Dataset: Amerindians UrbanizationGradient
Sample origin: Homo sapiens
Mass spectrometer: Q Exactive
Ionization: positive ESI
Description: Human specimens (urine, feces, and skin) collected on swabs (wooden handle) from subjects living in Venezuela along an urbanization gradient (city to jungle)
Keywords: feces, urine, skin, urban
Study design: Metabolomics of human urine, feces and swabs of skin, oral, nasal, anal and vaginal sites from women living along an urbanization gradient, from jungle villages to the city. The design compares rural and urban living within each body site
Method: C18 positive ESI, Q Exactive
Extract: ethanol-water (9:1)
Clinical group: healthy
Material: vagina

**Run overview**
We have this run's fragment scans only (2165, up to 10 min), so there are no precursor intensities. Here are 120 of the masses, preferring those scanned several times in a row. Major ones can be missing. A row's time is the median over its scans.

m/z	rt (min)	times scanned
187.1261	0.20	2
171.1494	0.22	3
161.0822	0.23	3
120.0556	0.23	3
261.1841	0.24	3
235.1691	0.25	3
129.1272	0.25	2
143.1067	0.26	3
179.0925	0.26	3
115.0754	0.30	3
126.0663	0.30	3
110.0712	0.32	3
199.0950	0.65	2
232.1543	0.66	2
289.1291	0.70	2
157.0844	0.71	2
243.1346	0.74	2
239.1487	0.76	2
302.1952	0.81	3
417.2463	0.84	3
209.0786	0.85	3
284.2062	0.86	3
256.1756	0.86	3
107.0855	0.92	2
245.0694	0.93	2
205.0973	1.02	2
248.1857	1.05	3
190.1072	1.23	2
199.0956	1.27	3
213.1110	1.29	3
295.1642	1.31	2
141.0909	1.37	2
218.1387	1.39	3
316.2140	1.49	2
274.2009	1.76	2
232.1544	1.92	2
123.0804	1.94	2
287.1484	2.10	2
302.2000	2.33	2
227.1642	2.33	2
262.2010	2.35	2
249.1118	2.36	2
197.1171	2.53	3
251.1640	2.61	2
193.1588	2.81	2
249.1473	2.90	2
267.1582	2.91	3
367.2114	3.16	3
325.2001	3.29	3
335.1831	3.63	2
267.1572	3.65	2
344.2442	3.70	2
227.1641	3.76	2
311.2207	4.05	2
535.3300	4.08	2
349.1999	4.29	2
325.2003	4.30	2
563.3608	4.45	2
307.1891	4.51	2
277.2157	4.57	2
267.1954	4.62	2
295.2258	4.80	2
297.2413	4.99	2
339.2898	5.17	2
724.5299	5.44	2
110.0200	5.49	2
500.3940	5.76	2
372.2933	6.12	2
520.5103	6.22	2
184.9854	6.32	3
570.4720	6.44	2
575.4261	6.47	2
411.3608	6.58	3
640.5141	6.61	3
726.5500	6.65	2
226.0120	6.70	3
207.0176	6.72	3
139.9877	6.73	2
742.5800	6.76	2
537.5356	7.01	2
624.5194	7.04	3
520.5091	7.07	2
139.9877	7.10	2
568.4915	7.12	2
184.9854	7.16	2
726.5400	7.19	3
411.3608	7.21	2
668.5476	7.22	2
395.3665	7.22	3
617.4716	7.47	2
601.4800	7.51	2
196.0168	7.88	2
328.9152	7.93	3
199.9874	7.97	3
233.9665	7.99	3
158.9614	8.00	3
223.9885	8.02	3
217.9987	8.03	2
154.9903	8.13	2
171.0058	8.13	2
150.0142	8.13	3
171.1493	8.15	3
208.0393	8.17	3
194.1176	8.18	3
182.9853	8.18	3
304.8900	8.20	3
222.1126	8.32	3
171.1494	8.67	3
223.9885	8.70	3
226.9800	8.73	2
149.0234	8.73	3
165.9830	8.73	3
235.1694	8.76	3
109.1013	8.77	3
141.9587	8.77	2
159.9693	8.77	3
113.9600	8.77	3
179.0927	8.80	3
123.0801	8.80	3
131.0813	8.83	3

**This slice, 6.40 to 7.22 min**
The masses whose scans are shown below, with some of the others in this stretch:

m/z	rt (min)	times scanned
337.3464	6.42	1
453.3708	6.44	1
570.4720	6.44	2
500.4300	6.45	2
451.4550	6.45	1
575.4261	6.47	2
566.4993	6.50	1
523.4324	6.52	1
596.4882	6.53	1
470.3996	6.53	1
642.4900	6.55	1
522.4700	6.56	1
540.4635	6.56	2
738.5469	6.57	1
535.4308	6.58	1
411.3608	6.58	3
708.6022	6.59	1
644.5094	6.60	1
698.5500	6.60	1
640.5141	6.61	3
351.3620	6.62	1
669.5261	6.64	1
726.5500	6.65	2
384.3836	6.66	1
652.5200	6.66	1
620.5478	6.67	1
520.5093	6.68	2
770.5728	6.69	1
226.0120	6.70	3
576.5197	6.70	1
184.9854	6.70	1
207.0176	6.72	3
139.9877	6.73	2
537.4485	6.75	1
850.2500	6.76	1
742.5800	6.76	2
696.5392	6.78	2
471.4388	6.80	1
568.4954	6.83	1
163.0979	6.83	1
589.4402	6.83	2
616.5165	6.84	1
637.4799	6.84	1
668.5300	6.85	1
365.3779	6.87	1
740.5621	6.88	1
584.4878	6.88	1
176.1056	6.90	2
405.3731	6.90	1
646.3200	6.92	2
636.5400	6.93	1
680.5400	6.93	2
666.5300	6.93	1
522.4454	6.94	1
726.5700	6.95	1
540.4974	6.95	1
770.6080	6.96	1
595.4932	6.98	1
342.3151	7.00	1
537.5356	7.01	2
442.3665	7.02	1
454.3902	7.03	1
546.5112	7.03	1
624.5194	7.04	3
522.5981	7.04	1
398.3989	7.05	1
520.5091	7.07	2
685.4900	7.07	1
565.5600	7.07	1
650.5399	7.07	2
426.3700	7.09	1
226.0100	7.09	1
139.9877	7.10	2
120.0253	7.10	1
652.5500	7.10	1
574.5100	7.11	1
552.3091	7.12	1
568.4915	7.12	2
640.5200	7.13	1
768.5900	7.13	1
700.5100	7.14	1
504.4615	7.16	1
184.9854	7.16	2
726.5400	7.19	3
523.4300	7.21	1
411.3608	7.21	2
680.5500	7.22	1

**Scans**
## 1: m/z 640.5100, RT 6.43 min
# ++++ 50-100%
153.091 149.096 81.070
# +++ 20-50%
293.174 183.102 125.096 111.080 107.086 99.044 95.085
Tentative composition C37H70NO7+. A better scan would help confirm this. Confidence 0.56.
Fragment ions: 81.070 C6H9+; 95.085 C7H11+; 99.044 C5H7O2+; 107.086 C8H11+; 111.080 C7H11O+; 149.096 C10H13O+; 153.091 C9H13O2+; 183.102 C10H15O3+; 293.174 C17H25O4+

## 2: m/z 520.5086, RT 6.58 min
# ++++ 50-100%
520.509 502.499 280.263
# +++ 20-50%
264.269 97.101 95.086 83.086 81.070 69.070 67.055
Ion formula C34H66NO2+; adduct and structure open. Confidence 1.00.
Fragment ions: 67.055 C5H7+; 69.070 C5H9+; 81.070 C6H9+; 83.086 C6H11+; 95.086 C7H11+; 97.101 C7H13+; 264.269 C18H34N+; 280.263 C18H34NO+; 502.499 C34H64NO+ loss of H2O; 520.509 precursor

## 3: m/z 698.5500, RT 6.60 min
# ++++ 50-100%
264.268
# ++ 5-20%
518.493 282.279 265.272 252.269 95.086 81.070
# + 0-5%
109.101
By mass alone: 95.086 C7H11+, 81.070 C6H9+.

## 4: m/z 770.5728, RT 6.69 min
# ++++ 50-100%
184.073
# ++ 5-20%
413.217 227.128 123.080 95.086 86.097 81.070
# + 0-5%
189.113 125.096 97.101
Ion formula C43H81NO8P+; adduct and structure open. Confidence 1.00. Likely class: Glycerophospholipids.
Fragment ions: 81.070 C6H9+; 86.097 C5H12N+; 95.086 C7H11+; 97.101 C7H13+; 184.073 C5H15NO4P+; 189.113 C9H17O4+; 227.128 C12H19O4+

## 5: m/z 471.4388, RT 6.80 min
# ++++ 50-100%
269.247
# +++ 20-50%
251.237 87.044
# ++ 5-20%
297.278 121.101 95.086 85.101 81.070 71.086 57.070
Tentative formulas, best first: C29H59O4+, score 0.51. The first would be C29H58O4 as [M+H]+. If C29H59O4+: peaks explained: 297.278 C19H37O2+, 269.247 C17H33O2+, 251.237 C17H31O+, 95.086 C7H11+, 87.044 C4H7O2+, 85.101 C6H13+, 81.070 C6H9+, 71.086 C5H11+, 57.070 C4H9+.

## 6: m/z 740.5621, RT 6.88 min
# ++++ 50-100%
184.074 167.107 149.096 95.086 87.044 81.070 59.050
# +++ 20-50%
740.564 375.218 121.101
ether phosphatidylcholine; PC O-34:4; C42H78NO7P; [M+H]+.
Fragment ions: 59.050 C3H7O+; 81.070 C6H9+; 87.044 C4H7O2+; 95.086 C7H11+; 149.096 C10H13O+; 167.107 C10H15O2+; 184.074 C5H15NO4P+; 740.564 precursor

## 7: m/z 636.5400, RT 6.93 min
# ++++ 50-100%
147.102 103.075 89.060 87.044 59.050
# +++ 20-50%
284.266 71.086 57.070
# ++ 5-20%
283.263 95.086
Tentative formulas, best first: C35H74NO8+, score 0.64. If C35H74NO8+: fragments: 283.263 C18H35O2+, 147.102 C7H15O3+, 103.075 C5H11O2+, 95.086 C7H11+, 87.044 C4H7O2+, 71.086 C5H11+, 59.050 C3H7O+, 57.070 C4H9+.

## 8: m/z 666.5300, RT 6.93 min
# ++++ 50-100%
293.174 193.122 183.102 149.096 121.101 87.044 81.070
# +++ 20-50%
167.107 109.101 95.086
Ion C39H72NO7+, likely [M+NH4]+ of C39H68O7; structure open. A better scan would help confirm this. Confidence 0.78.
Fragment ions: 81.070 C6H9+; 87.044 C4H7O2+; 95.086 C7H11+; 109.101 C8H13+; 149.096 C10H13O+; 167.107 C10H15O2+; 183.102 C10H15O3+; 193.122 C12H17O2+; 293.174 C17H25O4+
Candidates for C39H68O7 [M+NH4]+, with the chance of each: 0.21 Uvaricin, CCCCCCCCCCC(OC(C)=O)C1CCC(C2CCC(C(O)CCCCCCCCCCCCC3=CC(C)OC3=O)O2)O1; 0.04 CCCCCCCCCCCCC=CCCC(O)C1CCC(C2CCC(CCCCCCC(O)CC3=CC(C)OC3=O)O2)OCO1; 0.75 something else

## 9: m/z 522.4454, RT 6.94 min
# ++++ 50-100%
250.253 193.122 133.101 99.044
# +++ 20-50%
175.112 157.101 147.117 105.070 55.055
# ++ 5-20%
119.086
By mass alone: 157.101 C12H13+, 147.117 C11H15+, 119.086 C9H11+, 105.070 C8H9+, 55.055 C4H7+.

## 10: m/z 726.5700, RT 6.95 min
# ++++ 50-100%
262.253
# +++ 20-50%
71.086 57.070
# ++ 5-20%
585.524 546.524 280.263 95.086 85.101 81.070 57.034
By mass alone: 95.086 C7H11+, 85.101 C6H13+, 81.070 C6H9+, 71.086 C5H11+, 57.070 C4H9+, 57.034 C3H5O+. Tentative formulas, best first: C45H76NO6+, score 0.14.

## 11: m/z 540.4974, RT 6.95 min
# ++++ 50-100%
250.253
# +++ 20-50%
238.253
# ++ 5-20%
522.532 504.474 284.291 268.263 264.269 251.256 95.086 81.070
Ion formula C33H66NO4+; adduct and structure open. Confidence 1.00.
Fragment ions: 81.070 C6H9+; 95.086 C7H11+; 238.253 C16H32N+; 250.253 C17H32N+; 264.269 C18H34N+; 268.263 C17H34NO+

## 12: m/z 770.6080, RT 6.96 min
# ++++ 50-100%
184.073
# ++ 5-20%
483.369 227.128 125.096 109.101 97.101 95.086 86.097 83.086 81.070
Lipid: PC O-36:3 (C44H84NO7P, [M+H]+).
Fragment ions: 81.070 C6H9+; 83.086 C6H11+; 86.097 C5H12N+; 95.086 C7H11+; 97.101 C7H13+; 109.101 C8H13+; 184.073 C5H15NO4P+; 227.128 C12H19O4+

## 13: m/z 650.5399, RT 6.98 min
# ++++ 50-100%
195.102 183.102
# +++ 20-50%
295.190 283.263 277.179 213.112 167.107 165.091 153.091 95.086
By mass alone: 95.086 C7H11+.

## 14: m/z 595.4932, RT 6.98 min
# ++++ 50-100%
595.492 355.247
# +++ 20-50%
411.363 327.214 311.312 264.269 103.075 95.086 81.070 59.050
By mass alone: 95.086 C7H11+, 81.070 C6H9+, 59.050 C3H7O+.

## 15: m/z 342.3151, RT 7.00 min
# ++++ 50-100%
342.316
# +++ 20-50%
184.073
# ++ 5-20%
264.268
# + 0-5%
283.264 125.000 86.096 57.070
Neutral losses: C6H6 to 264.268. By mass alone: 86.096 C5H12N+, 57.070 C4H9+.

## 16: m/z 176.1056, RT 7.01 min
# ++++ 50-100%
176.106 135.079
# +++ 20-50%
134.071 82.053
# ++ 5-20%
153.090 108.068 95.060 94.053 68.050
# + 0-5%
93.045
By mass alone: 68.050 C4H6N+.

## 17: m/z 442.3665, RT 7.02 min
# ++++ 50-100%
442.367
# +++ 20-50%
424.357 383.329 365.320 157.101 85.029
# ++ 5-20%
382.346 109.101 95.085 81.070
Ion formula C29H48NO2+; adduct and structure open. Confidence 0.92.
Fragment ions: 81.070 C6H9+; 85.029 C4H5O2+; 95.085 C7H11+; 109.101 C8H13+; 157.101 C12H13+; 365.320 C27H41+ loss of C2H7NO2; 382.346 C27H44N+ loss of C2H4O2; 383.329 C27H43O+ loss of C2H5NO; 424.357 C29H46NO+ loss of H2O; 442.367 precursor

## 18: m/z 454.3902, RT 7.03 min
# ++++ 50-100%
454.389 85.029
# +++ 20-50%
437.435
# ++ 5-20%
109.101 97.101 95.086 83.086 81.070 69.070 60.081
acylcarnitine; CAR 20:1; C27H51NO4; [M+H]+.
Fragment ions: 60.081 C3H10N+; 69.070 C5H9+; 81.070 C6H9+; 83.086 C6H11+; 85.029 C4H5O2+; 95.086 C7H11+; 97.101 C7H13+; 109.101 C8H13+; 454.389 precursor

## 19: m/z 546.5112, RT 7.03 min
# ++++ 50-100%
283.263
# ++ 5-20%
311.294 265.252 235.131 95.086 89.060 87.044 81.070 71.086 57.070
By mass alone: 95.086 C7H11+, 89.060 C4H9O2+, 87.044 C4H7O2+, 81.070 C6H9+, 71.086 C5H11+, 57.070 C4H9+. Tentative formulas, best first: C32H68NO5+, score 0.11.

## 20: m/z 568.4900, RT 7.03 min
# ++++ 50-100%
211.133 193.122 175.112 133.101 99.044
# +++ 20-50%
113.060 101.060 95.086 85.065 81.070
By mass alone: 95.086 C7H11+, 81.070 C6H9+. Tentative formulas, best first: C34H66NO5+, score 0.36.

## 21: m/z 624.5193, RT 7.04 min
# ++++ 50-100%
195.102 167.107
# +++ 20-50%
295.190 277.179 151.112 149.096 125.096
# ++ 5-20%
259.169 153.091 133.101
Tentative composition C37H70NO6+. Confidence 0.52.
Fragment ions: 149.096 C10H13O+; 151.112 C10H15O+; 153.091 C9H13O2+; 167.107 C10H15O2+; 195.102 C11H15O3+; 259.169 C17H23O2+; 277.179 C17H25O3+; 295.190 C17H27O4+

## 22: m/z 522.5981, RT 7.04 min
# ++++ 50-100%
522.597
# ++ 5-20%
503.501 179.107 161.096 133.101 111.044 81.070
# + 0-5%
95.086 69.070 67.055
Tentative composition C36H76N+. A better scan would help confirm this.

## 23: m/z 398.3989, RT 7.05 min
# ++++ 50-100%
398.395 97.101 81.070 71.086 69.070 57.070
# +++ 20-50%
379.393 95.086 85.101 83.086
Tentative formulas, best first: C25H52NO2+, score 0.68. The first would be C25H51NO2 as [M+H]+. If C25H52NO2+: assigned product ions: 97.101 C7H13+, 95.086 C7H11+, 85.101 C6H13+, 83.086 C6H11+, 81.070 C6H9+, 71.086 C5H11+, 69.070 C5H9+, 57.070 C4H9+. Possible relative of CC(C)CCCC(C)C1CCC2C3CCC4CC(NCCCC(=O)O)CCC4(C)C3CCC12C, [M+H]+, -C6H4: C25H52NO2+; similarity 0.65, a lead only.

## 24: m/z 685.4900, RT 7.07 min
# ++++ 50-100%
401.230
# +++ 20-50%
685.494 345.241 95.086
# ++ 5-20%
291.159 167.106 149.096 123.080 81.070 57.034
By mass alone: 95.086 C7H11+, 81.070 C6H9+, 57.034 C3H5O+. Tentative formulas, best first: C37H70N2O7P+, score 0.11.

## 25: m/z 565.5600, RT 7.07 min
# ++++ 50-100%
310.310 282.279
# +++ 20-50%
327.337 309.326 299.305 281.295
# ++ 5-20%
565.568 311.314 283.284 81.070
By mass alone: 81.070 C6H9+.

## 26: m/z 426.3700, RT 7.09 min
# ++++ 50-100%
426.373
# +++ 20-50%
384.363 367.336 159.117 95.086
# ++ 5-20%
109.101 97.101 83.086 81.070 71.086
Tentative composition C29H48NO+. Confidence 0.76.
Fragment ions: 71.086 C5H11+; 81.070 C6H9+; 83.086 C6H11+; 95.086 C7H11+; 97.101 C7H13+; 109.101 C8H13+; 159.117 C12H15+; 367.336 C27H43+ loss of C2H5NO; 384.363 C27H46N+ loss of C2H2O; 426.373 precursor
Candidates, with the chance of each: 0.07 CC(=O)NC1CCC2(C)C(=CC=C3C2CCC2(C)C3CCC2C(C)CCCC(C)C)C1 as [M+H]+; 0.04 CC(=O)NC1CC2C3CCC(C(C)CCCC(C)C)C3(C)CCC2C2(C)CCC(O)CC12O as [M+H-2H2O]+; 0.89 something else

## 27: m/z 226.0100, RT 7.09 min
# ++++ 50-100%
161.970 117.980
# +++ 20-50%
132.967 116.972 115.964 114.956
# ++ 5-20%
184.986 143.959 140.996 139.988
Reads as inorganic or metal-containing ion. Confidence 0.80.

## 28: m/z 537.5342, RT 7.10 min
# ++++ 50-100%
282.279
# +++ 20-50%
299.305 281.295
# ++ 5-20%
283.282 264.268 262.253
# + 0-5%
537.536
Tentative composition C34H69N2O2+. Confidence 0.63.
Fragment ions: 262.253 C18H32N+; 264.268 C18H34N+; 281.295 C18H37N2+; 282.279 C18H36NO+; 299.305 C18H39N2O+; 537.536 precursor
Candidates for C34H68N2O2 [M+H]+, with the chance of each: 0.26 N-[2-(hexadecanoylamino)ethyl]hexadecanamide, CCCCCCCCCCCCCCCC(=O)NCCNC(=O)CCCCCCCCCCCCCCC; 0.04 N-(2-aminoethyl)-N-hexadecanoylhexadecanamide, CCCCCCCCCCCCCCCC(=O)N(CCN)C(=O)CCCCCCCCCCCCCCC; 0.70 something else

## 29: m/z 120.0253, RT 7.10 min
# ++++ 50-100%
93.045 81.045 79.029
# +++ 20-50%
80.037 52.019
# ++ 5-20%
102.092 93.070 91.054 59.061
Not annotated.

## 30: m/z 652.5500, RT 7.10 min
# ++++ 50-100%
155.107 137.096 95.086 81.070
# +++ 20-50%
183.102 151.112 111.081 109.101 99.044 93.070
Ion formula C37H75NNaO6+; adduct and structure open. This ion alone may not settle the call. Confidence 0.90.
Fragment ions: 81.070 C6H9+; 93.070 C7H9+; 95.086 C7H11+; 99.044 C5H7O2+; 109.101 C8H13+; 111.081 C7H11O+; 137.096 C9H13O+; 151.112 C10H15O+; 155.107 C9H15O2+; 183.102 C10H15O3+

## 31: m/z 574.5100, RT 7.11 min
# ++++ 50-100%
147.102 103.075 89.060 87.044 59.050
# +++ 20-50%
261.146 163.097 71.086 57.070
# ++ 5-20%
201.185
By mass alone: 89.060 C4H9O2+, 87.044 C4H7O2+, 71.086 C5H11+, 59.050 C3H7O+, 57.070 C4H9+.

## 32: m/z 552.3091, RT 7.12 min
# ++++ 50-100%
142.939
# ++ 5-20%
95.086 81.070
By mass alone: 95.086 C7H11+, 81.070 C6H9+.

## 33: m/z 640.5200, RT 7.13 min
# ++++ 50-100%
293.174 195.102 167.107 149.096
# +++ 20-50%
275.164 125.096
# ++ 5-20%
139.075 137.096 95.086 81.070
By mass alone: 95.086 C7H11+, 81.070 C6H9+.

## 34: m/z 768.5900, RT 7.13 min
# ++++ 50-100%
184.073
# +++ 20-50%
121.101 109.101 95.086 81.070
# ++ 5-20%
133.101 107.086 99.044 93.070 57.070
ether phosphatidylcholine; PC O-36:4; C44H82NO7P; [M+H]+. Only the total of carbons and double bonds is known.
Fragment ions: 57.070 C4H9+; 81.070 C6H9+; 93.070 C7H9+; 95.086 C7H11+; 99.044 C5H7O2+; 107.086 C8H11+; 109.101 C8H13+; 184.073 C5H15NO4P+

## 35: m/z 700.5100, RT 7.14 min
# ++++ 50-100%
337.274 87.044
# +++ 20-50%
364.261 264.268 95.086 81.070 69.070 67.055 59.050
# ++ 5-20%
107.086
By mass alone: 107.086 C8H11+, 95.086 C7H11+, 87.044 C4H7O2+, 81.070 C6H9+, 69.070 C5H9+, 67.055 C5H7+, 59.050 C3H7O+. Tentative formulas, best first: C42H70NO7+, score 0.16.

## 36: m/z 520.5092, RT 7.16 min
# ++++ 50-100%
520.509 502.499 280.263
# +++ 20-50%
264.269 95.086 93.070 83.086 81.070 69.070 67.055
Ion C34H66NO2+, likely [M+H-H2O]+ of C34H67NO3; structure open. Confidence 0.72.
Fragment ions: 67.055 C5H7+; 69.070 C5H9+; 81.070 C6H9+; 83.086 C6H11+; 93.070 C7H9+; 95.086 C7H11+; 264.269 C18H34N+; 280.263 C18H34NO+; 502.499 C34H64NO+ loss of H2O; 520.509 precursor

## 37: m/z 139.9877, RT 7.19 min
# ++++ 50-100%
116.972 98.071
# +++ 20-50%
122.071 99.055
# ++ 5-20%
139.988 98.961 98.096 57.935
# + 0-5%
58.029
Reads as inorganic or metal-containing ion. A better scan would help confirm this. Confidence 0.78.

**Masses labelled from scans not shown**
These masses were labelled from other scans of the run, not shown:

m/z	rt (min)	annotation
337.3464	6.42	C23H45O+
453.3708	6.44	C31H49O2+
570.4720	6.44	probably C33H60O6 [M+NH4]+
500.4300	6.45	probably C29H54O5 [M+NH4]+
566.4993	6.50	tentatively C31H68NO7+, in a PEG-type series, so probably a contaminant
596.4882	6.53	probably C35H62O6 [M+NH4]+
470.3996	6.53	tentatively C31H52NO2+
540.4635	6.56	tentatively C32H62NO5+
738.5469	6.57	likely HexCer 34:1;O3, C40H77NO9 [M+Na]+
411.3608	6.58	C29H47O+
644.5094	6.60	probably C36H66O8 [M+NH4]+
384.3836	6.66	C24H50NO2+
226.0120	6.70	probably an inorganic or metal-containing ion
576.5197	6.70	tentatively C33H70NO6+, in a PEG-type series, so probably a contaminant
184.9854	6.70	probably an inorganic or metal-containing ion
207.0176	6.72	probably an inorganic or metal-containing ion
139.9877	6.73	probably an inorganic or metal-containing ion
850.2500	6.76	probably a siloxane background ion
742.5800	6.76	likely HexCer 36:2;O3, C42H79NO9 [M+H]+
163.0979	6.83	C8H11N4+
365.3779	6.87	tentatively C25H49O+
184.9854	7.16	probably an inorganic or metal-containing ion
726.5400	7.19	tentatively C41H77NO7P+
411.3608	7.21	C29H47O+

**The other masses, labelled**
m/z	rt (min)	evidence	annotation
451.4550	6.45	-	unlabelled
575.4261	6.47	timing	probably [M+Na]+ of the molecule that gives 570.4720 (C33H60O6)
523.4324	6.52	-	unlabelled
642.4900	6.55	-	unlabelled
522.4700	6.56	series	likely an ethoxylated polymer, in a series with steps of C2H4O
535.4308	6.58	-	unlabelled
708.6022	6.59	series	likely an ethoxylated polymer, in a series with steps of C2H4O
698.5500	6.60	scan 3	unlabelled
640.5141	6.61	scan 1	tentatively C37H70NO7+
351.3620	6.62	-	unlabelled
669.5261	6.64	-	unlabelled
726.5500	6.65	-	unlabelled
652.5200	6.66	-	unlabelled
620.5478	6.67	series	likely an ethoxylated polymer, in a series with steps of C2H4O
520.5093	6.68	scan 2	C34H66NO2+
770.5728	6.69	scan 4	C43H81NO8P+
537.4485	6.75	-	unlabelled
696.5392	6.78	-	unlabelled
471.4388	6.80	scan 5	unlabelled
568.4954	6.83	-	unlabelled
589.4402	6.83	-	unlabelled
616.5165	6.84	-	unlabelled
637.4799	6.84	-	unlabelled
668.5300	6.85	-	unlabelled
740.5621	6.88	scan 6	PC O-34:4, C42H78NO7P [M+H]+
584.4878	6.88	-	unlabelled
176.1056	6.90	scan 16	unlabelled
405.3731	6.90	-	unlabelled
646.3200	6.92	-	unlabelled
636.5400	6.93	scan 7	unlabelled
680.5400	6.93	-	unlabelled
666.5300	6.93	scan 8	probably C39H68O7 [M+NH4]+
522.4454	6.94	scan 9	unlabelled
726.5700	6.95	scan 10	unlabelled
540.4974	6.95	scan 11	C33H66NO4+
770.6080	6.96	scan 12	PC O-36:3, C44H84NO7P [M+H]+
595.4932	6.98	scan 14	unlabelled
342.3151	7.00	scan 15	unlabelled
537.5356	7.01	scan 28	tentatively C34H69N2O2+
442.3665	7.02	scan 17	C29H48NO2+
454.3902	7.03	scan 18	CAR 20:1, C27H51NO4 [M+H]+
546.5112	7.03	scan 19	unlabelled
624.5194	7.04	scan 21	tentatively C37H70NO6+
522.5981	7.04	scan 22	tentatively C36H76N+
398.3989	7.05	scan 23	unlabelled
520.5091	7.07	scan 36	probably C34H67NO3 [M+H-H2O]+
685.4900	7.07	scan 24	unlabelled
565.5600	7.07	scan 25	unlabelled
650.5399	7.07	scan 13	unlabelled
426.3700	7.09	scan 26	tentatively C29H48NO+
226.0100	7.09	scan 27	probably an inorganic or metal-containing ion
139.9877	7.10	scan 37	probably an inorganic or metal-containing ion
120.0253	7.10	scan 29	unlabelled
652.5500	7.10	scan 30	probably C37H75NNaO6+
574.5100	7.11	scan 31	unlabelled
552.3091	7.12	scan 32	unlabelled
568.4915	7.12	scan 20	unlabelled
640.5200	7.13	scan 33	unlabelled
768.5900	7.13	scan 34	PC O-36:4, C44H82NO7P [M+H]+
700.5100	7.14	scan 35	unlabelled
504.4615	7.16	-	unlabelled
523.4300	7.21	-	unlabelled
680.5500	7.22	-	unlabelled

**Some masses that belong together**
- At 6.44 min, 2 masses probably come from one molecule, C33H60O6: 570.4720 [M+NH4]+ and 575.4261 [M+Na]+.